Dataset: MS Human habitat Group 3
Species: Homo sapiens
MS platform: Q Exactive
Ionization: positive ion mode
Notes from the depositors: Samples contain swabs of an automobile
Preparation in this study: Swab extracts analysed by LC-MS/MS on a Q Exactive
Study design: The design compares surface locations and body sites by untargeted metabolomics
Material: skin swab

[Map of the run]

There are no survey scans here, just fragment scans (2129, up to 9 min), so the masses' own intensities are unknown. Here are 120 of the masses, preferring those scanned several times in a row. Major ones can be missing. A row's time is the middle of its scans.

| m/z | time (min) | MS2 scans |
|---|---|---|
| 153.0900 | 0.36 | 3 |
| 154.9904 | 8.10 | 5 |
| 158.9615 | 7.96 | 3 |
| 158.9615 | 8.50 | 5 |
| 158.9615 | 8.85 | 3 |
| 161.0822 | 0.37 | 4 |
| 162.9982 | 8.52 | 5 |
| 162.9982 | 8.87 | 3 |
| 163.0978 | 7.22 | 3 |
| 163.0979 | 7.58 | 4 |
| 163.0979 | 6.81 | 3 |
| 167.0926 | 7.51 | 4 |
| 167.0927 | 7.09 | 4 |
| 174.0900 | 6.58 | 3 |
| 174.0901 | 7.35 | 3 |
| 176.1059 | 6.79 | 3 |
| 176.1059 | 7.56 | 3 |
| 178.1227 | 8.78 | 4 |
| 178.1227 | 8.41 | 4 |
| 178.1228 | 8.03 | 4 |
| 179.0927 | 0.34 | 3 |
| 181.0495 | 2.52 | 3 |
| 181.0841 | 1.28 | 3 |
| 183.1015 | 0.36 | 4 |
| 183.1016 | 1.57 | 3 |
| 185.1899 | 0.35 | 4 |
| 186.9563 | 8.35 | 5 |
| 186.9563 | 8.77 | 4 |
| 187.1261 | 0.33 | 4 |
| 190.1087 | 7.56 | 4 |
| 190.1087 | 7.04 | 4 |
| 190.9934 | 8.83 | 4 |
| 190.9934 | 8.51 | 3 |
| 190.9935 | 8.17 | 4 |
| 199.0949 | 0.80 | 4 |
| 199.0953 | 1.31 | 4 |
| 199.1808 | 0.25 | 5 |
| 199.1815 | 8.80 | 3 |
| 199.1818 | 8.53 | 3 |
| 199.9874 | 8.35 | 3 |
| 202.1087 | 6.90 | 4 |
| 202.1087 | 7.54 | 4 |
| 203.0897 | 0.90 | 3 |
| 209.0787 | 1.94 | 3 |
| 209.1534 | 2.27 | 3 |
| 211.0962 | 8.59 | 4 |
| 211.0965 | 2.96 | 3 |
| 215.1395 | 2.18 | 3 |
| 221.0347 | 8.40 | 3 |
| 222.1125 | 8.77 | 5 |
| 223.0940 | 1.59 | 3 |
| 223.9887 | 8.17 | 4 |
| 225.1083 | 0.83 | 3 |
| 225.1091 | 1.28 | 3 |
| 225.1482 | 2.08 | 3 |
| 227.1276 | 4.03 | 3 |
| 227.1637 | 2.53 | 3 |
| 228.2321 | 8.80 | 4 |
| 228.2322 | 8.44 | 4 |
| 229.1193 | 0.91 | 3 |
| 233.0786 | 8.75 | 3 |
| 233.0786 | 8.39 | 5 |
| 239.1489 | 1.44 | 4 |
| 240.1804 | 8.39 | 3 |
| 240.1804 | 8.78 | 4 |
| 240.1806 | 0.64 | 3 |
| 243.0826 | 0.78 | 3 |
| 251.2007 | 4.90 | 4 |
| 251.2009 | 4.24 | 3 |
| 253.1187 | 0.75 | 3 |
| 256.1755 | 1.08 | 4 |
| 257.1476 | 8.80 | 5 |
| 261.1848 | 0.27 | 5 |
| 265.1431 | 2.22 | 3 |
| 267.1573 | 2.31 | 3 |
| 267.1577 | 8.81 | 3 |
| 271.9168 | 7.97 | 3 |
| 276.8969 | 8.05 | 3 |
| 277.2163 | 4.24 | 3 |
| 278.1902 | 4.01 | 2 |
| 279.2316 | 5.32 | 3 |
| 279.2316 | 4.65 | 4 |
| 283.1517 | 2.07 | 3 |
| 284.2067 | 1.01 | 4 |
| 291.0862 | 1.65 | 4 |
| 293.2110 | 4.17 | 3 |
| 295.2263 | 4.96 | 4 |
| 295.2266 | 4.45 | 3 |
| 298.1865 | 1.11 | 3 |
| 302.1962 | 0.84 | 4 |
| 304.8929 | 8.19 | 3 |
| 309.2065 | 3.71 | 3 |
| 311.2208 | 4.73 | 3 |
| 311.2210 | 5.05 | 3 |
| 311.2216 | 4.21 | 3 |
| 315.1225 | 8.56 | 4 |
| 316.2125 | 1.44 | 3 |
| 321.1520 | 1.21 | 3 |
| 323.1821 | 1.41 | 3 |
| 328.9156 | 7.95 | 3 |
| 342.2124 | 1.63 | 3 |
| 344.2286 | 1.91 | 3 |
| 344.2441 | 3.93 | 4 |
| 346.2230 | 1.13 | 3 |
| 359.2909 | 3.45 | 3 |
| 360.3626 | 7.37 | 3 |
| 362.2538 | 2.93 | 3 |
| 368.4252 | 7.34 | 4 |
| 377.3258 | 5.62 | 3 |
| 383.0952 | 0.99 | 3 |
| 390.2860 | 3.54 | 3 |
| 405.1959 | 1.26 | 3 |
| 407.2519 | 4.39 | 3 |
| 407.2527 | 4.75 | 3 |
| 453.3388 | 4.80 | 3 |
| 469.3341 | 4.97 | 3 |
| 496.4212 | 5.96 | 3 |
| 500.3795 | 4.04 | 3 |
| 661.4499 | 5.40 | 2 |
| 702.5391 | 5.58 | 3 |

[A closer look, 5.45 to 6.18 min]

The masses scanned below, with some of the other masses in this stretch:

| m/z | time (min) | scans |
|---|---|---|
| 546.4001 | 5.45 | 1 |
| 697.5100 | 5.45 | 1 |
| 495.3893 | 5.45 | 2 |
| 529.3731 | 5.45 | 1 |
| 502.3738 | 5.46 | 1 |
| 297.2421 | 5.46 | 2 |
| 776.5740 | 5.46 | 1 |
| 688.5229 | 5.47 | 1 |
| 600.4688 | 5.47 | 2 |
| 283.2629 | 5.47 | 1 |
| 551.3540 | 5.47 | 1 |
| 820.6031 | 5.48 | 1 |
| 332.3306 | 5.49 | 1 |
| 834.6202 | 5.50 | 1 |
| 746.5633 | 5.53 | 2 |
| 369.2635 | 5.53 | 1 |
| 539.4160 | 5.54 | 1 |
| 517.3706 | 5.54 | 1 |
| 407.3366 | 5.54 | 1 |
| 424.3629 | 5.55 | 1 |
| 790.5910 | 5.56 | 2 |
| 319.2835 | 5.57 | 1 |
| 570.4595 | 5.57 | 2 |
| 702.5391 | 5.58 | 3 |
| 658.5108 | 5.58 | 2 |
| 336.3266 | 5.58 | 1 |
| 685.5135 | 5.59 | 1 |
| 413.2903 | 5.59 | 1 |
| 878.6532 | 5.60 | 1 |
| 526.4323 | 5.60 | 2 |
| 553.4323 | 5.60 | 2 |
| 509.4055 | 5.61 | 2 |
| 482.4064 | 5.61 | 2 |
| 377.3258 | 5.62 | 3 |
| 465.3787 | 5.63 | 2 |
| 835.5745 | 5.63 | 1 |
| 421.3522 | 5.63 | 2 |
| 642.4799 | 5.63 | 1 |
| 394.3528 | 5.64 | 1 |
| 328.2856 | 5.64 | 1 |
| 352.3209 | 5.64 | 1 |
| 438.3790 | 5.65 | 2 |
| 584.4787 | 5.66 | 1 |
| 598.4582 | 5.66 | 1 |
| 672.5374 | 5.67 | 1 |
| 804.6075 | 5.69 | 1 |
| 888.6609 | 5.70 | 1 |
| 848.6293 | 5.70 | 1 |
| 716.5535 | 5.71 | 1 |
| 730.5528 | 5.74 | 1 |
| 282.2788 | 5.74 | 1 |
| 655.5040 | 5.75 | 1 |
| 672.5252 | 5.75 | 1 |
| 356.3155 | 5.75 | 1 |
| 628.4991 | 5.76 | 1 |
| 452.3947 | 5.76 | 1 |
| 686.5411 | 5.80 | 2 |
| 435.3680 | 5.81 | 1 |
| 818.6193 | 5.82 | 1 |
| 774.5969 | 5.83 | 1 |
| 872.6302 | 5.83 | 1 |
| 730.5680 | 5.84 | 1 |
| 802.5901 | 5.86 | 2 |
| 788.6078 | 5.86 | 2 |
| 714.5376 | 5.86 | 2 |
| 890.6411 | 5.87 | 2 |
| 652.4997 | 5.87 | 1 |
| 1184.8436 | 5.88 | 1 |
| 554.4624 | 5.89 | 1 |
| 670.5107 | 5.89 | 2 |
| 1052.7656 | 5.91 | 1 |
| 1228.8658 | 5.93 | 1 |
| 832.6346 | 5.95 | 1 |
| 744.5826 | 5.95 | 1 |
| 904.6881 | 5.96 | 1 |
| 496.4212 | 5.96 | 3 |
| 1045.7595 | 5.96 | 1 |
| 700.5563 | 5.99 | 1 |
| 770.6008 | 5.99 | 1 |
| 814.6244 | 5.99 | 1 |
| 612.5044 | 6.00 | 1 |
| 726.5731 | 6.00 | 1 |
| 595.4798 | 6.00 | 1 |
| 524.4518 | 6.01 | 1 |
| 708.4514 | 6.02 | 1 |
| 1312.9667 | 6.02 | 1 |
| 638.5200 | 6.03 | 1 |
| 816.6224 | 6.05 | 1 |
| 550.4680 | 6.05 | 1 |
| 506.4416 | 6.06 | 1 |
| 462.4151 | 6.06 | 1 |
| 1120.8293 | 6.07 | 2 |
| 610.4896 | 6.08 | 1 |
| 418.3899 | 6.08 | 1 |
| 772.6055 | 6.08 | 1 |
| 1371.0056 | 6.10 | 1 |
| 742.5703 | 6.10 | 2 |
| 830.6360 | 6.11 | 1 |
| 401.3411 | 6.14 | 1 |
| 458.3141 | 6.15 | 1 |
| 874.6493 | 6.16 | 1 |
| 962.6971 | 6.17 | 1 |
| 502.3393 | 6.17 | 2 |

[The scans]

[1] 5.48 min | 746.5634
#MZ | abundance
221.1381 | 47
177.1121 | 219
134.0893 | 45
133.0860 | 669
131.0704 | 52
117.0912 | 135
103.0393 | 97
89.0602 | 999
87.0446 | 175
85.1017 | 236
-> Tentatively CCCCCCCCCCCCCOCCOCCOCCOCCOCCOCCOCCOCCOCCOCCOCCOCCO or a related isomer (C37H76O13, [M+NH4]+). Estimated probability 0.51.
Candidates for C37H76O13 [M+NH4]+, with the chance of each: CCCCCCCCCCCCCOCCOCCOCCOCCOCCOCCOCCOCCOCCOCCOCCOCCO: 0.37; CC(C)CCCCCCCCCCOCCOCCOCCOCCOCCOCCOCCOCCOCCOCCOCCOCCO: 0.04; something else: 0.59
Peak formulas, by exact mass: m/z 221.1381 C10H21O5+; m/z 177.1121 C8H17O4+; m/z 131.0704 C6H11O3+; m/z 117.0912 C6H13O2+; m/z 103.0393 C4H7O3+; m/z 89.0602 C4H9O2+; m/z 87.0446 C4H7O2+; m/z 85.1017 C6H13+

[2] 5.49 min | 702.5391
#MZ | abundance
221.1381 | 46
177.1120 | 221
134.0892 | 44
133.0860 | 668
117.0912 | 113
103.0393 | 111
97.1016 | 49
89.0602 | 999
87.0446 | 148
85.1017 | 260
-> Likely formula C35H72O12 ([M+NH4]+, ion C35H76NO12+). Estimated probability 0.79.
Candidates for C35H72O12 [M+NH4]+, with the chance of each: CCCCCCCCCCCCCOCCOCCOCCOCCOCCOCCOCCOCCOCCOCCOCCO: 0.47; CC(C)CCCCCCCCCCOCCOCCOCCOCCOCCOCCOCCOCCOCCOCCOCCO: 0.04; something else: 0.49
Peak formulas, by exact mass: m/z 221.1381 C10H21O5+; m/z 177.1120 C8H17O4+; m/z 117.0912 C6H13O2+; m/z 103.0393 C4H7O3+; m/z 97.1016 C7H13+; m/z 89.0602 C4H9O2+; m/z 87.0446 C4H7O2+; m/z 85.1017 C6H13+

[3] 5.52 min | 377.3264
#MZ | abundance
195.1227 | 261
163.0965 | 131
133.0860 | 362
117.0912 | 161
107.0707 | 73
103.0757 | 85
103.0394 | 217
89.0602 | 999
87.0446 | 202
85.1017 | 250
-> Tentatively 2-[2-[2-(2-tridecoxyethoxy)ethoxy]ethoxy]ethanol, CCCCCCCCCCCCCOCCOCCOCCOCCO or a related isomer (C21H44O5, [M+H]+). Estimated probability 0.58.
Peak formulas, by exact mass: m/z 195.1227 C8H19O5+; m/z 163.0965 C7H15O4+; m/z 117.0912 C6H13O2+; m/z 107.0707 C4H11O3+; m/z 103.0757 C5H11O2+; m/z 103.0394 C4H7O3+; m/z 87.0446 C4H7O2+; m/z 85.1017 C6H13+

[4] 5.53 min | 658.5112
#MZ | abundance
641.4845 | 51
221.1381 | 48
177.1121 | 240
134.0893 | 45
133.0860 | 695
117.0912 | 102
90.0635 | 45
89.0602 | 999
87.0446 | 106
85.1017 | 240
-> Tentatively C13-Alcohol-10-ethoxylate, CCCCCCCCCCCCCOCCOCCOCCOCCOCCOCCOCCOCCOCCOCCO or a related isomer (C33H68O11, [M+NH4]+). Estimated probability 0.52.
Candidates for C33H68O11 [M+NH4]+, with the chance of each: C13-Alcohol-10-ethoxylate, CCCCCCCCCCCCCOCCOCCOCCOCCOCCOCCOCCOCCOCCOCCO: 0.41; CC(C)CCCCCCCCCCOCCOCCOCCOCCOCCOCCOCCOCCOCCOCCO: 0.05; something else: 0.54
Peak formulas, by exact mass: m/z 641.4845 C33H69O11+; m/z 221.1381 C10H21O5+; m/z 177.1121 C8H17O4+; m/z 117.0912 C6H13O2+; m/z 89.0602 C4H9O2+; m/z 87.0446 C4H7O2+; m/z 85.1017 C6H13+

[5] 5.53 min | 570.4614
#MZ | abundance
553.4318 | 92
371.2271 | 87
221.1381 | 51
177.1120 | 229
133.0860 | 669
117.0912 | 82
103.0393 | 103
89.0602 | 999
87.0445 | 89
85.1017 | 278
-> Likely formula C29H60O9 ([M+NH4]+, ion C29H64NO9+). Estimated probability 0.97.
Peak formulas, by exact mass: m/z 553.4318 C29H61O9+; m/z 371.2271 C16H35O9+; m/z 221.1381 C10H21O5+; m/z 177.1120 C8H17O4+; m/z 117.0912 C6H13O2+; m/z 103.0393 C4H7O3+; m/z 89.0602 C4H9O2+; m/z 87.0445 C4H7O2+; m/z 85.1017 C6H13+

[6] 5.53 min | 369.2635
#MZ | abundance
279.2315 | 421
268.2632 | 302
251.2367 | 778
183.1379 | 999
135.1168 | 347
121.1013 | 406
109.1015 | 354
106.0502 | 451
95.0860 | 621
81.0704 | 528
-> Formula candidates: C21H37O5+ 0.76. The first would be C21H36O5 as [M+H]+. Under C21H37O5+: assigned product ions: 279.2315 C18H31O2+, 251.2367 C17H31O+, 183.1379 C11H19O2+, 135.1168 C10H15+, 121.1013 C9H13+, 109.1015 C8H13+, 95.0860 C7H11+, 81.0704 C6H9+.

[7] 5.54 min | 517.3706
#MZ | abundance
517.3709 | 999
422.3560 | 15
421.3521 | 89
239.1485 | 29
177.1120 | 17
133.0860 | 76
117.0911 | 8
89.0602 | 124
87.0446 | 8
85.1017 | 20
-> Likely formula C26H54O8 ([M+Na]+, ion C26H54NaO8+). Estimated probability 0.92. Class: Organooxygen compounds. Another ion of the same compound would help confirm this.
Peak formulas, by exact mass: m/z 517.3709 C26H54NaO8+ (precursor); m/z 421.3521 C23H49O6+; m/z 239.1485 C10H23O6+; m/z 177.1120 C8H17O4+; m/z 117.0911 C6H13O2+; m/z 89.0602 C4H9O2+; m/z 87.0446 C4H7O2+; m/z 85.1017 C6H13+

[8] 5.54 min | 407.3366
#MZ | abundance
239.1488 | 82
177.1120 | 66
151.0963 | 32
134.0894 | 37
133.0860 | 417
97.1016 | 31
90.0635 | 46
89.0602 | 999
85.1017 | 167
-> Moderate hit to Laureth-5, CCCCCCCCCCCCOCCOCCOCCOCCOCCO; C22H46O6 as [M+H]+. The formula is firmer than the structure. Chain isomers are possible.
Peak formulas, by exact mass: m/z 239.1488 C10H23O6+; m/z 151.0963 C6H15O4+; m/z 97.1016 C7H13+; m/z 85.1017 C6H13+

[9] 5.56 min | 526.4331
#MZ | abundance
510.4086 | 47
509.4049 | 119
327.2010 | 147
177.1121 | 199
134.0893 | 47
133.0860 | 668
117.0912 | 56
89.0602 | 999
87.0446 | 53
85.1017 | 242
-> Likely formula C27H56O8 ([M+NH4]+, ion C27H60NO8+). Estimated probability 0.95.
Candidates for C27H56O8 [M+NH4]+, with the chance of each: CCCCCCCCCCCCCOCCOCCOCCOCCOCCOCCOCCO: 0.19; CCCCCCCCCCCC(C)OCCOCCOCCOCCOCCOCCOCCO (in silico): 0.10; something else: 0.71
Peak formulas, by exact mass: m/z 509.4049 C27H57O8+; m/z 327.2010 C14H31O8+; m/z 117.0912 C6H13O2+; m/z 87.0446 C4H7O2+; m/z 85.1017 C6H13+

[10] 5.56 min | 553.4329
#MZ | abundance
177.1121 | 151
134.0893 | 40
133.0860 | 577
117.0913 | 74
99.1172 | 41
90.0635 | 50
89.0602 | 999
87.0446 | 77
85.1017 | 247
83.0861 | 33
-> Comes out with scan 5, and the two masses fit one molecule, C29H60O9, as [M+NH4]+ there and [M+H]+ here. The ion is then C29H61O9+.
Peak formulas, by exact mass: m/z 177.1121 C8H17O4+; m/z 117.0913 C6H13O2+; m/z 99.1172 C7H15+; m/z 89.0602 C4H9O2+; m/z 87.0446 C4H7O2+; m/z 85.1017 C6H13+

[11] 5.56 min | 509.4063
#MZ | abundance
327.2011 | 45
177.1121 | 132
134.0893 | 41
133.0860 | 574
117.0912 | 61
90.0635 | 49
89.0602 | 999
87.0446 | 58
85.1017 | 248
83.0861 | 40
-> Comes out with scan 9, and the two masses fit one molecule, C27H56O8, as [M+NH4]+ there and [M+H]+ here. That would make the ion C27H57O8+.
Candidates for C27H56O8 [M+H]+, with the chance of each: CCCCCCCCCCCCCOCCOCCOCCOCCOCCOCCOCCO: 0.13; CC(C)CCCCCCCCCCOCCOCCOCCOCCOCCOCCOCCO: 0.09; something else: 0.78
Peak formulas, by exact mass: m/z 327.2011 C14H31O8+; m/z 117.0912 C6H13O2+; m/z 87.0446 C4H7O2+; m/z 85.1017 C6H13+; m/z 83.0861 C6H11+

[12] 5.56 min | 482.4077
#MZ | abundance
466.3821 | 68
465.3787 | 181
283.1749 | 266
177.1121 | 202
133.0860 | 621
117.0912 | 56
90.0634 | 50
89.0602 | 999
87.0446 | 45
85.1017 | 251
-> Likely formula C25H52O7 ([M+NH4]+, ion C25H56NO7+). Estimated probability 0.99.
Peak formulas, by exact mass: m/z 465.3787 C25H53O7+; m/z 283.1749 C12H27O7+; m/z 117.0912 C6H13O2+; m/z 87.0446 C4H7O2+; m/z 85.1017 C6H13+

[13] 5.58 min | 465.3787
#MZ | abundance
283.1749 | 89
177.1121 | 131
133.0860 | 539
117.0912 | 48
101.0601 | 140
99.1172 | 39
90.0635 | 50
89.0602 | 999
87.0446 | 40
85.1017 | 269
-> Elutes with scan 12, and together they fit one molecule, C25H52O7, as [M+NH4]+ there and [M+H]+ here. That would make the ion C25H53O7+.
Peak formulas, by exact mass: m/z 283.1749 C12H27O7+; m/z 117.0912 C6H13O2+; m/z 101.0601 C5H9O2+; m/z 85.1017 C6H13+

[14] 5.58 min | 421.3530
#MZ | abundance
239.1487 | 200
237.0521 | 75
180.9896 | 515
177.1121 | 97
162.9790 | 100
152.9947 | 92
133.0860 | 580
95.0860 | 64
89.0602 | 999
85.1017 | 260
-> Likely formula C23H48O6 ([M+H]+, ion C23H49O6+). Estimated probability 0.98.
Peak formulas, by exact mass: m/z 239.1487 C10H23O6+; m/z 95.0860 C7H11+; m/z 85.1017 C6H13+

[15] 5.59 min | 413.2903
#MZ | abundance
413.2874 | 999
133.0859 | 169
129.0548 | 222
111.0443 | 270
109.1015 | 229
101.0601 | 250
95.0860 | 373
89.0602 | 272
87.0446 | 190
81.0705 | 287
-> Formula candidates: C23H41O6+ 0.87. The first would be C23H40O6 as [M+H]+. Under C23H41O6+: peaks explained: 129.0548 C6H9O3+, 111.0443 C6H7O2+, 109.1015 C8H13+, 101.0601 C5H9O2+, 95.0860 C7H11+, 87.0446 C4H7O2+, 81.0705 C6H9+. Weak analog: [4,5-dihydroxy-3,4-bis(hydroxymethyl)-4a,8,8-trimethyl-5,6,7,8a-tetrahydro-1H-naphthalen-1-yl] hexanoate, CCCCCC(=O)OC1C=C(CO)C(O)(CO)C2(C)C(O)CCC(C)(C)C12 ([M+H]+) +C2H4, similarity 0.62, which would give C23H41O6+.

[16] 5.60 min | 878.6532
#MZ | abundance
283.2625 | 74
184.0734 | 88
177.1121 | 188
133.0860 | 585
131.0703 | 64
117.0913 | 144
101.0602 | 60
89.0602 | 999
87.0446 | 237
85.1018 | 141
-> By mass alone: 117.0913 C6H13O2+, 101.0602 C5H9O2+, 89.0602 C4H9O2+, 87.0446 C4H7O2+, 85.1018 C6H13+.

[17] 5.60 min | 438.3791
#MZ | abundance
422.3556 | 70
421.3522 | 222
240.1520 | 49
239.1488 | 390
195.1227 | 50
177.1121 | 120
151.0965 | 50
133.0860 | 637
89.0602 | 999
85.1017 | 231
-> Elutes with scan 14, and together they fit one molecule, C23H48O6, as [M+H]+ there and [M+NH4]+ here. The ion is then C23H52NO6+.
Peak formulas, by exact mass: m/z 421.3522 C23H49O6+; m/z 239.1488 C10H23O6+; m/z 195.1227 C8H19O5+; m/z 151.0965 C6H15O4+; m/z 85.1017 C6H13+

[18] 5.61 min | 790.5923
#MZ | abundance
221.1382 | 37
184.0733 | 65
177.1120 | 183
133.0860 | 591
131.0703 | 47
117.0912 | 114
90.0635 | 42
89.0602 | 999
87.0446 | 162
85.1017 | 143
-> Likely formula C39H80O14 ([M+NH4]+, ion C39H84NO14+). Estimated probability 0.83.
Candidates for C39H80O14 [M+NH4]+, with the chance of each: CCCCCCCCCCCCCOCCOCCOCCOCCOCCOCCOCCOCCOCCOCCOCCOCCOCCO: 0.45; CC(C)CCCCCCCCCCOCCOCCOCCOCCOCCOCCOCCOCCOCCOCCOCCOCCOCCO: 0.05; something else: 0.50
Peak formulas, by exact mass: m/z 177.1120 C8H17O4+; m/z 131.0703 C6H11O3+; m/z 117.0912 C6H13O2+; m/z 89.0602 C4H9O2+; m/z 87.0446 C4H7O2+; m/z 85.1017 C6H13+

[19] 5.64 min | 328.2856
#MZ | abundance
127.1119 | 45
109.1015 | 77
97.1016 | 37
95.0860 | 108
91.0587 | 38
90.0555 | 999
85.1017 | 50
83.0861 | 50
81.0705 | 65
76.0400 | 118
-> Likely formula C19H37NO3 ([M+H]+, ion C19H38NO3+). Estimated probability 0.99. Class: Carboxylic acids and derivatives.
Peak formulas, by exact mass: m/z 127.1119 C8H15O+; m/z 109.1015 C8H13+; m/z 95.0860 C7H11+; m/z 90.0555 C3H8NO2+; m/z 85.1017 C6H13+; m/z 83.0861 C6H11+; m/z 81.0705 C6H9+; m/z 76.0400 C2H6NO2+

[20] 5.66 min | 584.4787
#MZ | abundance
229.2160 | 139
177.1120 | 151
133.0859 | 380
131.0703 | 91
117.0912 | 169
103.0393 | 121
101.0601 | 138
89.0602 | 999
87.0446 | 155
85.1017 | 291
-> By mass alone: 117.0912 C6H13O2+, 103.0393 C4H7O3+, 101.0601 C5H9O2+, 89.0602 C4H9O2+, 87.0446 C4H7O2+, 85.1017 C6H13+.

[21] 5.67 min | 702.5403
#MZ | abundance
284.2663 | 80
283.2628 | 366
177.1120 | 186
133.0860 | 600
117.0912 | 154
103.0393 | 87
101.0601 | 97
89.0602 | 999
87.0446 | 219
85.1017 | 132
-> Likely formula C35H72O12 ([M+NH4]+, ion C35H76NO12+). Estimated probability 0.76.
Candidates for C35H72O12 [M+NH4]+, with the chance of each: CCCCCCCCCCCCCOCCOCCOCCOCCOCCOCCOCCOCCOCCOCCOCCO: 0.47; CC(C)CCCCCCCCCCOCCOCCOCCOCCOCCOCCOCCOCCOCCOCCOCCO: 0.04; something else: 0.49
Peak formulas, by exact mass: m/z 283.2628 C18H35O2+; m/z 177.1120 C8H17O4+; m/z 117.0912 C6H13O2+; m/z 103.0393 C4H7O3+; m/z 101.0601 C5H9O2+; m/z 89.0602 C4H9O2+; m/z 87.0446 C4H7O2+; m/z 85.1017 C6H13+

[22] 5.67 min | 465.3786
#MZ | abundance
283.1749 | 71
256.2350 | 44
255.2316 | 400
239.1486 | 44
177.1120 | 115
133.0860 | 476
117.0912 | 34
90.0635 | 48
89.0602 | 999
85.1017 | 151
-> Comes out with scan 12, and the two masses fit one molecule, C25H52O7, as [M+NH4]+ there and [M+H]+ here. The ion is then C25H53O7+.
Peak formulas, by exact mass: m/z 283.1749 C12H27O7+; m/z 255.2316 C16H31O2+; m/z 239.1486 C10H23O6+; m/z 85.1017 C6H13+

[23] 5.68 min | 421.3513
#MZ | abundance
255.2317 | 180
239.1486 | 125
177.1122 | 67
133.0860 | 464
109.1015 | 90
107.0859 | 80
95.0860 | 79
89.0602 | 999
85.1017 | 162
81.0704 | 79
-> Likely formula C23H48O6 ([M+H]+, ion C23H49O6+). Estimated probability 0.96. Class: Organooxygen compounds.
Peak formulas, by exact mass: m/z 239.1486 C10H23O6+; m/z 109.1015 C8H13+; m/z 107.0859 C8H11+; m/z 95.0860 C7H11+; m/z 85.1017 C6H13+; m/z 81.0704 C6H9+

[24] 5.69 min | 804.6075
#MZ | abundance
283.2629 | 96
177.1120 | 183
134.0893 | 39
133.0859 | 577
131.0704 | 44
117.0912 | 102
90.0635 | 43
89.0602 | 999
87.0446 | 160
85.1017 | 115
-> Likely formula C40H82O14 ([M+NH4]+, ion C40H86NO14+). Estimated probability 0.92.
Candidates for C40H82O14 [M+NH4]+, with the chance of each: CCCCCCCCCCCCCCOCCOCCOCCOCCOCCOCCOCCOCCOCCOCCOCCOCCOCCO: 0.49; something else: 0.51
Peak formulas, by exact mass: m/z 283.2629 C18H35O2+; m/z 177.1120 C8H17O4+; m/z 131.0704 C6H11O3+; m/z 117.0912 C6H13O2+; m/z 89.0602 C4H9O2+; m/z 87.0446 C4H7O2+; m/z 85.1017 C6H13+

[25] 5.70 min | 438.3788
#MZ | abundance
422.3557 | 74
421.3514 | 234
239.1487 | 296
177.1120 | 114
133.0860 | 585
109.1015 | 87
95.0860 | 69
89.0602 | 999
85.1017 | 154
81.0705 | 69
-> Comes out with scan 14, and the two masses fit one molecule, C23H48O6, as [M+H]+ there and [M+NH4]+ here. The ion is then C23H52NO6+.
Peak formulas, by exact mass: m/z 421.3514 C23H49O6+; m/z 239.1487 C10H23O6+; m/z 109.1015 C8H13+; m/z 95.0860 C7H11+; m/z 85.1017 C6H13+; m/z 81.0705 C6H9+

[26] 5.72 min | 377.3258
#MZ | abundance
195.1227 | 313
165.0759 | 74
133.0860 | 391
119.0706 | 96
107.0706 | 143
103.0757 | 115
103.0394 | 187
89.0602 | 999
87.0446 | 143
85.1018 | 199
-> Likely formula C21H44O5 ([M+H]+, ion C21H45O5+). Estimated probability 0.95.
Candidates for C21H44O5 [M+H]+, with the chance of each: 2-[2-[2-(2-tridecoxyethoxy)ethoxy]ethoxy]ethanol, CCCCCCCCCCCCCOCCOCCOCCOCCO: 0.43; 2-[2-[2-[2-(11-methyldodecoxy)ethoxy]ethoxy]ethoxy]ethanol, CC(C)CCCCCCCCCCOCCOCCOCCOCCO: 0.05; something else: 0.52
Peak formulas, by exact mass: m/z 195.1227 C8H19O5+; m/z 165.0759 C6H13O5+; m/z 119.0706 C5H11O3+; m/z 107.0706 C4H11O3+; m/z 103.0757 C5H11O2+; m/z 103.0394 C4H7O3+; m/z 87.0446 C4H7O2+; m/z 85.1018 C6H13+

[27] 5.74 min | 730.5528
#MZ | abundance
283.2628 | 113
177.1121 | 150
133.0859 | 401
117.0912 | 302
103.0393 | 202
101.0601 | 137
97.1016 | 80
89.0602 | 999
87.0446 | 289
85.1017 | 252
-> By mass alone: 117.0912 C6H13O2+, 103.0393 C4H7O3+, 101.0601 C5H9O2+, 97.1016 C7H13+, 89.0602 C4H9O2+, 87.0446 C4H7O2+, 85.1017 C6H13+.

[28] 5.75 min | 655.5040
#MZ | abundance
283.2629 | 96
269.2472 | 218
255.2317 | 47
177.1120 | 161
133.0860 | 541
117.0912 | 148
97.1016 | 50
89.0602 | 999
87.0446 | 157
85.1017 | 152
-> By mass alone: 117.0912 C6H13O2+, 97.1016 C7H13+, 89.0602 C4H9O2+, 87.0446 C4H7O2+, 85.1017 C6H13+.

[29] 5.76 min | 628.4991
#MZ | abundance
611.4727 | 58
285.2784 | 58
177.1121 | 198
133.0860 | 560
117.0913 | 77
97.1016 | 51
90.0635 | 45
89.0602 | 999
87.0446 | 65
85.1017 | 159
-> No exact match. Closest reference: Polidocanol, CCCCCCCCCCCCOCCOCCOCCOCCOCCOCCOCCOCCOCCO ([M+NH4]+ 600.4681), shifted by +28.0313 (+C2H4). Ion C32H70NO10+, neutral C32H66O10. Most simply C2H4 more (chain two carbons longer, or two methyls), position undetermined. The scaffold is a hypothesis.
Peak formulas, by exact mass: m/z 611.4727 C32H67O10+; m/z 285.2784 C18H37O2+; m/z 177.1121 C8H17O4+; m/z 117.0913 C6H13O2+; m/z 97.1016 C7H13+; m/z 89.0602 C4H9O2+; m/z 87.0446 C4H7O2+; m/z 85.1017 C6H13+

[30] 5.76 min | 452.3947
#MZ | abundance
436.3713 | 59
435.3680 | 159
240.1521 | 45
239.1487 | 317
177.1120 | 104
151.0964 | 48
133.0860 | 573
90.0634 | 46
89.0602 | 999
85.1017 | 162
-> Tentatively CCCCCCCCCCCCCCOCCOCCOCCOCCOCCO or a related isomer (C24H50O6, [M+NH4]+). Estimated probability 0.55.
Peak formulas, by exact mass: m/z 435.3680 C24H51O6+; m/z 239.1487 C10H23O6+; m/z 151.0964 C6H15O4+; m/z 85.1017 C6H13+

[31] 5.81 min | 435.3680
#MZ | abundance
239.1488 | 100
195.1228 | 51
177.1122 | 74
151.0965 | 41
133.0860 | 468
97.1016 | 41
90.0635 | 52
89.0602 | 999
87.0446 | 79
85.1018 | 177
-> Comes out with scan 30, and together they fit one molecule, C24H50O6, as [M+NH4]+ there and [M+H]+ here. Tentatively CCCCCCCCCCCCCCOCCOCCOCCOCCOCCO or a related isomer (C24H50O6, [M+H]+). Estimated probability 0.56.
Peak formulas, by exact mass: m/z 239.1488 C10H23O6+; m/z 195.1228 C8H19O5+; m/z 151.0965 C6H15O4+; m/z 97.1016 C7H13+; m/z 87.0446 C4H7O2+; m/z 85.1018 C6H13+

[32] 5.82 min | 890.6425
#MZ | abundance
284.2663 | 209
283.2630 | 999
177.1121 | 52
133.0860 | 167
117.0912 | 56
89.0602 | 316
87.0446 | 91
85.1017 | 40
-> [M+NH4]+ of C44H88O16; probably CCCCCCCCCCCCCCCC(=O)OCCOCCOCCOCCOCCOCCOCCOCCOCCOCCOCCOCCOCCOCCO or a near isomer. Estimated probability 0.73.
Peak formulas, by exact mass: m/z 283.2630 C18H35O2+; m/z 177.1121 C8H17O4+; m/z 117.0912 C6H13O2+; m/z 89.0602 C4H9O2+; m/z 87.0446 C4H7O2+; m/z 85.1017 C6H13+

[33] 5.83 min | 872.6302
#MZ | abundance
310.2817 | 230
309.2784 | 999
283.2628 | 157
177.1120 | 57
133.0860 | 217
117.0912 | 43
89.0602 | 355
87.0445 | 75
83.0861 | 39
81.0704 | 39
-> Likely formula C44H86O15 ([M+NH4]+, ion C44H90NO15+). Estimated probability 0.90.
Candidates for C44H86O15 [M+NH4]+, with the chance of each: CCCCCCCCC=CCCCCCCCC(=O)OCCOCCOCCOCCOCCOCCOCCOCCOCCOCCOCCOCCOCCO (in silico): 0.20; something else: 0.80
Peak formulas, by exact mass: m/z 309.2784 C20H37O2+; m/z 283.2628 C18H35O2+; m/z 177.1120 C8H17O4+; m/z 117.0912 C6H13O2+; m/z 89.0602 C4H9O2+; m/z 87.0445 C4H7O2+

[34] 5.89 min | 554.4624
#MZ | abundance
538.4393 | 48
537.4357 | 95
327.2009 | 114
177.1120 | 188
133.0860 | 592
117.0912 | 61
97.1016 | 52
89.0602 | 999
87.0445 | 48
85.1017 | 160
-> Level 3: related to the [M+NH4]+ ion of Polidocanol, CCCCCCCCCCCCOCCOCCOCCOCCOCCOCCOCCOCCOCCO, with -CH2O2 (-46.0055 Da). Likely C29H60O8, observed as [M+NH4]+. The scaffold is a hypothesis.
Peak formulas, by exact mass: m/z 537.4357 C29H61O8+; m/z 327.2009 C14H31O8+; m/z 117.0912 C6H13O2+; m/z 97.1016 C7H13+; m/z 87.0445 C4H7O2+; m/z 85.1017 C6H13+

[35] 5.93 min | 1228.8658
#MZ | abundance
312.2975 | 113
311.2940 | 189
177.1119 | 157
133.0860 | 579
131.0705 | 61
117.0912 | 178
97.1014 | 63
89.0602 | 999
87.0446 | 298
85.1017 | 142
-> Likely formula C60H122O23 ([M+NH4]+, ion C60H126NO23+). Estimated probability 0.74.
Candidates for C60H122O23 [M+NH4]+, with the chance of each: CCCCCCCCCCCCCCCCOCCOCCOCCOCCOCCOCCOCCOCCOCCOCCOCCOCCOCCOCCOCCOCCOCCOCCOCCOCCOCCOCCO: 0.34; CCCCCCCCCCCCCCC(C)OCCOCCOCCOCCOCCOCCOCCOCCOCCOCCOCCOCCOCCOCCOCCOCCOCCOCCOCCOCCOCCOCCO (in silico): 0.03; something else: 0.63
Peak formulas, by exact mass: m/z 311.2940 C20H39O2+; m/z 177.1119 C8H17O4+; m/z 131.0705 C6H11O3+; m/z 117.0912 C6H13O2+; m/z 97.1014 C7H13+; m/z 89.0602 C4H9O2+; m/z 87.0446 C4H7O2+; m/z 85.1017 C6H13+

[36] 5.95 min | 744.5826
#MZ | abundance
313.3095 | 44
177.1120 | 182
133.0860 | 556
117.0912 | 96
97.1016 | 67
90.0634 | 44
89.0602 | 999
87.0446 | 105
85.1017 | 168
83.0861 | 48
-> Likely formula C38H78O12 ([M+NH4]+, ion C38H82NO12+). Estimated probability 0.96. Class: Organooxygen compounds.
Candidates for C38H78O12 [M+NH4]+, with the chance of each: CCCCCCCCCCCCCCCCOCCOCCOCCOCCOCCOCCOCCOCCOCCOCCOCCO: 0.44; something else: 0.56
Peak formulas, by exact mass: m/z 313.3095 C20H41O2+; m/z 177.1120 C8H17O4+; m/z 117.0912 C6H13O2+; m/z 97.1016 C7H13+; m/z 89.0602 C4H9O2+; m/z 87.0446 C4H7O2+; m/z 85.1017 C6H13+; m/z 83.0861 C6H11+

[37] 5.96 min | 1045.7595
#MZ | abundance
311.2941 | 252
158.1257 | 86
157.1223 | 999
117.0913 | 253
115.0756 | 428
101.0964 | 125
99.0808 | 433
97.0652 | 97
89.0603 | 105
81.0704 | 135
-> By mass alone: 117.0913 C6H13O2+, 115.0756 C6H11O2+, 101.0964 C6H13O+, 99.0808 C6H11O+, 97.0652 C6H9O+, 89.0603 C4H9O2+, 81.0704 C6H9+.

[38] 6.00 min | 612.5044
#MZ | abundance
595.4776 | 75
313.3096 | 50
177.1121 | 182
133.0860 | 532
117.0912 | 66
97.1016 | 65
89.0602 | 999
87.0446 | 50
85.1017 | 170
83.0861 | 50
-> Tentatively CCCCCCCCCCCCCCCCOCCOCCOCCOCCOCCOCCOCCOCCO or a related isomer (C32H66O9, [M+NH4]+). Estimated probability 0.54.
Peak formulas, by exact mass: m/z 595.4776 C32H67O9+; m/z 313.3096 C20H41O2+; m/z 117.0912 C6H13O2+; m/z 97.1016 C7H13+; m/z 87.0446 C4H7O2+; m/z 85.1017 C6H13+; m/z 83.0861 C6H11+

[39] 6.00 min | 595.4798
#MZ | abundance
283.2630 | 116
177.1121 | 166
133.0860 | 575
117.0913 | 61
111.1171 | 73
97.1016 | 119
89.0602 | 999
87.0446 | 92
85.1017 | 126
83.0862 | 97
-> Elutes with scan 38, and together they fit one molecule, C32H66O9, as [M+NH4]+ there and [M+H]+ here. That would make the ion C32H67O9+.
Peak formulas, by exact mass: m/z 283.2630 C18H35O2+; m/z 117.0913 C6H13O2+; m/z 111.1171 C8H15+; m/z 97.1016 C7H13+; m/z 87.0446 C4H7O2+; m/z 85.1017 C6H13+; m/z 83.0862 C6H11+

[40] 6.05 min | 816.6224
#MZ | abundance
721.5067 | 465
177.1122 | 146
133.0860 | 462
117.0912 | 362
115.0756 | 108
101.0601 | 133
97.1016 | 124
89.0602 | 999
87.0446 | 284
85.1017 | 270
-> By mass alone: 117.0912 C6H13O2+, 115.0756 C6H11O2+, 101.0601 C5H9O2+, 97.1016 C7H13+, 89.0602 C4H9O2+, 87.0446 C4H7O2+, 85.1017 C6H13+.

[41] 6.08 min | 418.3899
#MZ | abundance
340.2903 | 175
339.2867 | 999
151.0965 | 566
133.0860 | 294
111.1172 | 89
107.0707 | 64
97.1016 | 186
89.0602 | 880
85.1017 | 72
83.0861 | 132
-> Likely formula C24H48O4 ([M+NH4]+, ion C24H52NO4+). Estimated probability 0.93.
Candidates for C24H48O4 [M+NH4]+, with the chance of each: 2-[2-[2-[(Z)-octadec-9-enoxy]ethoxy]ethoxy]ethanol, CCCCCCCCC=CCCCCCCCCOCCOCCOCCO: 0.44; something else: 0.56
Peak formulas, by exact mass: m/z 151.0965 C6H15O4+; m/z 111.1172 C8H15+; m/z 107.0707 C4H11O3+; m/z 97.1016 C7H13+; m/z 85.1017 C6H13+; m/z 83.0861 C6H11+

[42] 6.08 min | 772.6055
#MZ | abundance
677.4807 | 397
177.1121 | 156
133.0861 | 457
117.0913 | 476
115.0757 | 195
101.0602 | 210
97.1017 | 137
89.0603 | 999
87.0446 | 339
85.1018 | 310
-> Likely formula C40H80O12 ([M+NH4]+, ion C40H84NO12+). What was isolated is the M+2 isotope of that ion. Estimated probability 0.72.

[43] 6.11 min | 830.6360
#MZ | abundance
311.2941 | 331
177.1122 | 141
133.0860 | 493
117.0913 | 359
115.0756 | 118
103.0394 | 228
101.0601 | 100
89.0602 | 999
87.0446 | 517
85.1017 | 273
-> By mass alone: 117.0913 C6H13O2+, 115.0756 C6H11O2+, 103.0394 C4H7O3+, 101.0601 C5H9O2+, 89.0602 C4H9O2+, 87.0446 C4H7O2+, 85.1017 C6H13+.

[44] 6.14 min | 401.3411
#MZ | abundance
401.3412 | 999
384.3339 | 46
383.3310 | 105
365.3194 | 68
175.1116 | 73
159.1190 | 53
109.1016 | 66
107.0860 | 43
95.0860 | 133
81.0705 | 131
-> [M+H]+ of C27H44O2; probably 7-Oxocholesterol, CC(C)CCCC(C)C1CCC2C3C(=O)C=C4CC(O)CCC4(C)C3CCC12C or a near isomer. Estimated probability 0.75. Class: Steroids and steroid derivatives.
Candidates for C27H44O2 [M+H]+, with the chance of each: 7-Oxocholesterol, CC(C)CCCC(C)C1CCC2C3C(=O)C=C4CC(O)CCC4(C)C3CCC12C: 0.44; CC(C)CCCC(C)C1CCC2C3C(=O)C4OC45CCCCC5(C)C3CCC12C: 0.06; 7-Dehydrocholesterol 5,6-oxide, CC(C)CCCC(C)C1CCC2C3=CC4OC45CC(O)CCC5(C)C3CCC21C: 0.04; something else: 0.46
Peak formulas, by exact mass: m/z 401.3412 C27H45O2+ (precursor); m/z 383.3310 C27H43O+; m/z 365.3194 C27H41+; m/z 175.1116 C12H15O+; m/z 109.1016 C8H13+; m/z 107.0860 C8H11+; m/z 95.0860 C7H11+; m/z 81.0705 C6H9+

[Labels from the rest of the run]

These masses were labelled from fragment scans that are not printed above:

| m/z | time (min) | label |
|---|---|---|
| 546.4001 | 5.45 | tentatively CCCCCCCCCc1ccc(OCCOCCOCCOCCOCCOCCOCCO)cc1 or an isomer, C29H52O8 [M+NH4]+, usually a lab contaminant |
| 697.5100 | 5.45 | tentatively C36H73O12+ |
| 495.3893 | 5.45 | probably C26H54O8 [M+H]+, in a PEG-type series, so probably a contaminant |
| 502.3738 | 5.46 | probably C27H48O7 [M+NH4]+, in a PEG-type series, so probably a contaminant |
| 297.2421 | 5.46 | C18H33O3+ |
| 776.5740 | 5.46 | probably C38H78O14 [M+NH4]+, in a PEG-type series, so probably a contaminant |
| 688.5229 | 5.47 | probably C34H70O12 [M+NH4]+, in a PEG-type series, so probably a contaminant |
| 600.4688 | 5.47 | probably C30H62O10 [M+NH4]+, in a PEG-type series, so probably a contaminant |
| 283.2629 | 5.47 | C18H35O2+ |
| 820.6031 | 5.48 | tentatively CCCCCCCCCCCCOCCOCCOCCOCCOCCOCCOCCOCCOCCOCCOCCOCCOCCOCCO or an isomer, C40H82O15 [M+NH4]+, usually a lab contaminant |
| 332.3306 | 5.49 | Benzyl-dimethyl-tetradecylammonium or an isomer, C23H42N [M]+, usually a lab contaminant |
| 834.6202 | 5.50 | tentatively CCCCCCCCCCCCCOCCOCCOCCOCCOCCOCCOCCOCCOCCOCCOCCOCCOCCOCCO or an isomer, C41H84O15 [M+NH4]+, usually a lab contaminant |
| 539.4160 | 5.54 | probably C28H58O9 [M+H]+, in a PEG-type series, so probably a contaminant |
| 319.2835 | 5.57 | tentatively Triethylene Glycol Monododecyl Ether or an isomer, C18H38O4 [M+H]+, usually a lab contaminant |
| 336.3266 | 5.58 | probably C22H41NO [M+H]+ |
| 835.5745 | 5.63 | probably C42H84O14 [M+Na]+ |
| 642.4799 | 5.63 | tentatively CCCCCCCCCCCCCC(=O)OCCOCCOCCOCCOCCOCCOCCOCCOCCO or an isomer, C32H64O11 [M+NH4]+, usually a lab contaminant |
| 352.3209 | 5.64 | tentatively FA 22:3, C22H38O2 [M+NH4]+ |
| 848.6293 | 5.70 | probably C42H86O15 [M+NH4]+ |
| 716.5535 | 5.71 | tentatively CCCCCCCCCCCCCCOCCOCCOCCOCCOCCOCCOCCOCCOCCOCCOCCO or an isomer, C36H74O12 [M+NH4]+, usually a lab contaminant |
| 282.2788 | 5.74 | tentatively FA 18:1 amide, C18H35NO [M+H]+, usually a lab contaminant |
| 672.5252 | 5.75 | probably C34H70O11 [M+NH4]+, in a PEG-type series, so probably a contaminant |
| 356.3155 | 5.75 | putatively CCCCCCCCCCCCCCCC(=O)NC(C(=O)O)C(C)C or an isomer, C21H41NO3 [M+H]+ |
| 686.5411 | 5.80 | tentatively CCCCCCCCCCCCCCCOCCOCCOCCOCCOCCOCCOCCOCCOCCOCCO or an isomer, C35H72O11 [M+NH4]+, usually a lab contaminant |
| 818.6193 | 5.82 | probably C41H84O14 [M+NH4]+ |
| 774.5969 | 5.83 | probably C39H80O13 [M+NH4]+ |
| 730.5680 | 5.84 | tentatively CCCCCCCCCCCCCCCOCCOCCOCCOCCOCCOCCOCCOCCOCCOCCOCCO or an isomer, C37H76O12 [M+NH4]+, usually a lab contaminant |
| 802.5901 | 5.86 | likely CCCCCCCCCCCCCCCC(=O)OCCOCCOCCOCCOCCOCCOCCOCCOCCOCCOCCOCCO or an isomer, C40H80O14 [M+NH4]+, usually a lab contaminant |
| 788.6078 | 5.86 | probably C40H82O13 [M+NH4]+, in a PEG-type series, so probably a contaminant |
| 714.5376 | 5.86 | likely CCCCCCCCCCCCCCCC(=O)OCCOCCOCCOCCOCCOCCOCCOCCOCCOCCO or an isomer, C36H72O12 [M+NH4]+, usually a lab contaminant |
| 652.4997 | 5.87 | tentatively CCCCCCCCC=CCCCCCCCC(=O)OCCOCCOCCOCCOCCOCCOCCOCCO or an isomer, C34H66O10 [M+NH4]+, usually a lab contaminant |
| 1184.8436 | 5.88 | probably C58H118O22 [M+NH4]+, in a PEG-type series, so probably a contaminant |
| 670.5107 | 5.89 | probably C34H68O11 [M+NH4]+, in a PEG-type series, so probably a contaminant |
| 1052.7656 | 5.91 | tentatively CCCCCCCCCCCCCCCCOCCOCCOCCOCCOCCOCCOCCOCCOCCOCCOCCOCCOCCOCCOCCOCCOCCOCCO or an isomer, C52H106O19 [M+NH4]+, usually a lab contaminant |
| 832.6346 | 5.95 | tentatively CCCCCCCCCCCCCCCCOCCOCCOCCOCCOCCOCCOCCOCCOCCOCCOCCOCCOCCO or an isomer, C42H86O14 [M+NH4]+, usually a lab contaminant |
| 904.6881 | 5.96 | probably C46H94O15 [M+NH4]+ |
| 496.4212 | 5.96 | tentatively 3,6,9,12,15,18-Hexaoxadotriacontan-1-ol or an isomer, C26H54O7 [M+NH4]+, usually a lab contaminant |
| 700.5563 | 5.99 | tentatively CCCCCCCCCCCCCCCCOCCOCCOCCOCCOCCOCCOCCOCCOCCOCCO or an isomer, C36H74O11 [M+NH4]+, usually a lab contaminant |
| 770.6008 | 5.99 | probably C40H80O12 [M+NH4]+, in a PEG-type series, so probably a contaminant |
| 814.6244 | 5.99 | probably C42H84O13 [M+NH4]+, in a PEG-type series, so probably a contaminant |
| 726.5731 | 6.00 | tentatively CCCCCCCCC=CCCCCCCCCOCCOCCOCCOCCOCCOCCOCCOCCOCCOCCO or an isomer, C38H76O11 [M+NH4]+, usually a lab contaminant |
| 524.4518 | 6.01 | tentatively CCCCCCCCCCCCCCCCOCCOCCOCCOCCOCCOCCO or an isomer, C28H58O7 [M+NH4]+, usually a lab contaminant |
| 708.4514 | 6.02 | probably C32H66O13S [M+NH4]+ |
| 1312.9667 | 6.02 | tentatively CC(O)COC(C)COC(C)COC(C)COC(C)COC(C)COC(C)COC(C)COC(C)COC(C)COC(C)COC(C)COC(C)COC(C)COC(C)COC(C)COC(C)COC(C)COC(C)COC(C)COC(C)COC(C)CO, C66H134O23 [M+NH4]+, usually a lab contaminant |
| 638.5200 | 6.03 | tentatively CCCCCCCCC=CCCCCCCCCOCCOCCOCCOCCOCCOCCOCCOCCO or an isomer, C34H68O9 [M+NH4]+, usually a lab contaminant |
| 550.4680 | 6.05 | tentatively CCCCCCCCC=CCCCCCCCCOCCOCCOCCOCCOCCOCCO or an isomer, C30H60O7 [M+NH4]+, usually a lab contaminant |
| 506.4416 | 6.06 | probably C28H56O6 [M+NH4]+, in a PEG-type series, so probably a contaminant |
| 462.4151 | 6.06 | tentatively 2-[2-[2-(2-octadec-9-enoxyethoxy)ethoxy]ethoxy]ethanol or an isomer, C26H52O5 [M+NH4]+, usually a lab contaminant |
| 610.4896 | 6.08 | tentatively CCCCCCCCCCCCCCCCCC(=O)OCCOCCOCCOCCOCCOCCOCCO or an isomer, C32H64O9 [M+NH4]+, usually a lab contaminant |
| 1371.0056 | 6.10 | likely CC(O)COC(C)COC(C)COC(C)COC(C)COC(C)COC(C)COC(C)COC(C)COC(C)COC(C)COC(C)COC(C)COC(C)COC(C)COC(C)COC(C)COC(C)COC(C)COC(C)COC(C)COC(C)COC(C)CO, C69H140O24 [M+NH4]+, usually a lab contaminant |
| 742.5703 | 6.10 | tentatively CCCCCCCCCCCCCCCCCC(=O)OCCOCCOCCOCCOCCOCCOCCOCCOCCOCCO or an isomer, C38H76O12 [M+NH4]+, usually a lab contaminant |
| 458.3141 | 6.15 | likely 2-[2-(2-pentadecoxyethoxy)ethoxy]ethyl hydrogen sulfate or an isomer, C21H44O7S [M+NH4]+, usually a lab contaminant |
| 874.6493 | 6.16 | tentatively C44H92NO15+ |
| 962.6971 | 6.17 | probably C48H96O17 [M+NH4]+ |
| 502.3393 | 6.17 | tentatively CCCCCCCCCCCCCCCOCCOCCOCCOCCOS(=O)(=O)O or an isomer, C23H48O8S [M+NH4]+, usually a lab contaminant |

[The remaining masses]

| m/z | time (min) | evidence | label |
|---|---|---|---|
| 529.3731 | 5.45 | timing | probably [M+H]+ of the molecule that gives 546.4001 (tentatively CCCCCCCCCc1ccc(OCCOCCOCCOCCOCCOCCOCCO)cc1 or an isomer), usually a lab contaminant |
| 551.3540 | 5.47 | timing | probably [M+Na]+ of the molecule that gives 546.4001 (tentatively CCCCCCCCCc1ccc(OCCOCCOCCOCCOCCOCCOCCO)cc1 or an isomer), usually a lab contaminant |
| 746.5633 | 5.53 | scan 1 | tentatively CCCCCCCCCCCCCOCCOCCOCCOCCOCCOCCOCCOCCOCCOCCOCCOCCO or an isomer, C37H76O13 [M+NH4]+, usually a lab contaminant |
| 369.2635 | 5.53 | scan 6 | unassigned |
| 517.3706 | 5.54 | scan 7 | probably C26H54O8 [M+Na]+ |
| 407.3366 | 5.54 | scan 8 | tentatively Laureth-5 or an isomer, C22H46O6 [M+H]+, usually a lab contaminant |
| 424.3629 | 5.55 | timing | probably [M+NH4]+ of the molecule that gives 407.3366 (tentatively Laureth-5 or an isomer), usually a lab contaminant |
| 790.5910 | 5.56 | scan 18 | probably C39H80O14 [M+NH4]+ |
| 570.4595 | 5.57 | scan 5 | probably C29H60O9 [M+NH4]+, in a PEG-type series, so probably a contaminant |
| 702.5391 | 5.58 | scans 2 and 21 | probably C35H72O12 [M+NH4]+ |
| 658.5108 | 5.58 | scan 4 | tentatively C13-Alcohol-10-ethoxylate or an isomer, C33H68O11 [M+NH4]+, usually a lab contaminant |
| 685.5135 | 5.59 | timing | probably [M+H]+ of the molecule that gives 702.5391 (C35H72O12) |
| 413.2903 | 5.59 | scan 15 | unassigned |
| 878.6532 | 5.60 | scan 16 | unassigned |
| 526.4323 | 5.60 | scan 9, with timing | probably [M+NH4]+ of the molecule that gives 509.4055 (C27H56O8), in a PEG-type series, so probably a contaminant |
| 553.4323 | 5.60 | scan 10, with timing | probably [M+H]+ of the molecule that gives 570.4595 (C29H60O9), in a PEG-type series, so probably a contaminant |
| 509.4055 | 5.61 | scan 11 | probably C27H56O8 [M+H]+, in a PEG-type series, so probably a contaminant |
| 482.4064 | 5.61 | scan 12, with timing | probably [M+NH4]+ of the molecule that gives 465.3787 (C25H52O7), in a PEG-type series, so probably a contaminant |
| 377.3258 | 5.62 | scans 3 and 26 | tentatively 2-[2-[2-(2-tridecoxyethoxy)ethoxy]ethoxy]ethanol or an isomer, C21H44O5 [M+H]+, usually a lab contaminant |
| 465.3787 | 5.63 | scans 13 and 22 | probably C25H52O7 [M+H]+, in a PEG-type series, so probably a contaminant |
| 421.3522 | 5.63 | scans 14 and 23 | probably C23H48O6 [M+H]+, in a PEG-type series, so probably a contaminant |
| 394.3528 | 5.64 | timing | probably [M+NH4]+ of the molecule that gives 377.3258 (C21H44O5), usually a lab contaminant |
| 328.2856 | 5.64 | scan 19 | probably C19H37NO3 [M+H]+ |
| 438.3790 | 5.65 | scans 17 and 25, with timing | probably [M+NH4]+ of the molecule that gives 421.3522 (C23H48O6), in a PEG-type series, so probably a contaminant |
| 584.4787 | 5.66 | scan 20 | unassigned |
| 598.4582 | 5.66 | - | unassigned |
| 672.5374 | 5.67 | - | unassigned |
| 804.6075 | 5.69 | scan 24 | probably C40H82O14 [M+NH4]+ |
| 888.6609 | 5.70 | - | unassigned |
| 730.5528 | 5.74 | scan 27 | unassigned |
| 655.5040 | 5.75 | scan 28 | unassigned |
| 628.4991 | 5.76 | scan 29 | probably C32H66O10 [M+NH4]+, in a PEG-type series, so probably a contaminant |
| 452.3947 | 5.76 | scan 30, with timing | probably [M+NH4]+ of the molecule that gives 435.3680 (tentatively CCCCCCCCCCCCCCOCCOCCOCCOCCOCCO or an isomer), usually a lab contaminant |
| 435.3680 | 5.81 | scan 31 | tentatively CCCCCCCCCCCCCCOCCOCCOCCOCCOCCO or an isomer, C24H50O6 [M+H]+, usually a lab contaminant |
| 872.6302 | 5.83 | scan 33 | probably C44H86O15 [M+NH4]+ |
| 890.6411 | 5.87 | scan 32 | likely CCCCCCCCCCCCCCCC(=O)OCCOCCOCCOCCOCCOCCOCCOCCOCCOCCOCCOCCOCCOCCO or an isomer, C44H88O16 [M+NH4]+, usually a lab contaminant |
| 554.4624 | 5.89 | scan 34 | probably C29H60O8 [M+NH4]+ |
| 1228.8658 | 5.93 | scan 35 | probably C60H122O23 [M+NH4]+, in a PEG-type series, so probably a contaminant |
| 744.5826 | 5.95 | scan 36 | probably C38H78O12 [M+NH4]+, in a PEG-type series, so probably a contaminant |
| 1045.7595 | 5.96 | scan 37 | unassigned |
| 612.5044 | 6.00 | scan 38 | tentatively CCCCCCCCCCCCCCCCOCCOCCOCCOCCOCCOCCOCCOCCO or an isomer, C32H66O9 [M+NH4]+, usually a lab contaminant |
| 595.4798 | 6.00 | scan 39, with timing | probably [M+H]+ of the molecule that gives 612.5044 (tentatively CCCCCCCCCCCCCCCCOCCOCCOCCOCCOCCOCCOCCOCCO or an isomer), usually a lab contaminant |
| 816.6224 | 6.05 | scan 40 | unassigned |
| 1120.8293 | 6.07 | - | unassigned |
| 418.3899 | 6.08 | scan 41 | probably C24H48O4 [M+NH4]+, in a PEG-type series, so probably a contaminant |
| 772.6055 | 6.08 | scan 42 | perhaps an isotope peak of C40H84NO12+ |
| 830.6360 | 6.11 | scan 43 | unassigned |
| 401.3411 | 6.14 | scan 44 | likely 7-Oxocholesterol or an isomer, C27H44O2 [M+H]+ |

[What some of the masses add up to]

- At 5.45 min, 3 masses probably come from one molecule, tentatively CCCCCCCCCc1ccc(OCCOCCOCCOCCOCCOCCOCCO)cc1 or an isomer (C29H52O8), usually a lab contaminant: 546.4001 [M+NH4]+, 529.3731 [M+H]+ and 551.3540 [M+Na]+.
- At 5.54 min, 2 masses probably come from one molecule, tentatively Laureth-5 or an isomer (C22H46O6), usually a lab contaminant: 407.3366 [M+H]+ and 424.3629 [M+NH4]+.
- At 5.57 min, 2 masses probably come from one molecule, C29H60O9, in a PEG-type series, so probably a contaminant: 570.4595 [M+NH4]+ and 553.4323 [M+H]+.
- At 5.58 min, 2 masses probably come from one molecule, C35H72O12: 702.5391 [M+NH4]+ and 685.5135 [M+H]+.
- At 5.61 min, 2 masses probably come from one molecule, C27H56O8, in a PEG-type series, so probably a contaminant: 509.4055 [M+H]+ and 526.4323 [M+NH4]+.
- At 5.62 min, 2 masses probably come from one molecule, tentatively 2-[2-[2-(2-tridecoxyethoxy)ethoxy]ethoxy]ethanol or an isomer (C21H44O5), usually a lab contaminant: 377.3258 [M+H]+ and 394.3528 [M+NH4]+.
- At 5.63 min, 2 masses probably come from one molecule, C25H52O7, in a PEG-type series, so probably a contaminant: 465.3787 [M+H]+ and 482.4064 [M+NH4]+.
- At 5.63 min, 2 masses probably come from one molecule, C23H48O6, in a PEG-type series, so probably a contaminant: 421.3522 [M+H]+ and 438.3790 [M+NH4]+.
- At 5.81 min, 2 masses probably come from one molecule, tentatively CCCCCCCCCCCCCCOCCOCCOCCOCCOCCO or an isomer (C24H50O6), usually a lab contaminant: 435.3680 [M+H]+ and 452.3947 [M+NH4]+.
- At 6.00 min, 2 masses probably come from one molecule, tentatively CCCCCCCCCCCCCCCCOCCOCCOCCOCCOCCOCCOCCOCCO or an isomer (C32H66O9), usually a lab contaminant: 612.5044 [M+NH4]+ and 595.4798 [M+H]+.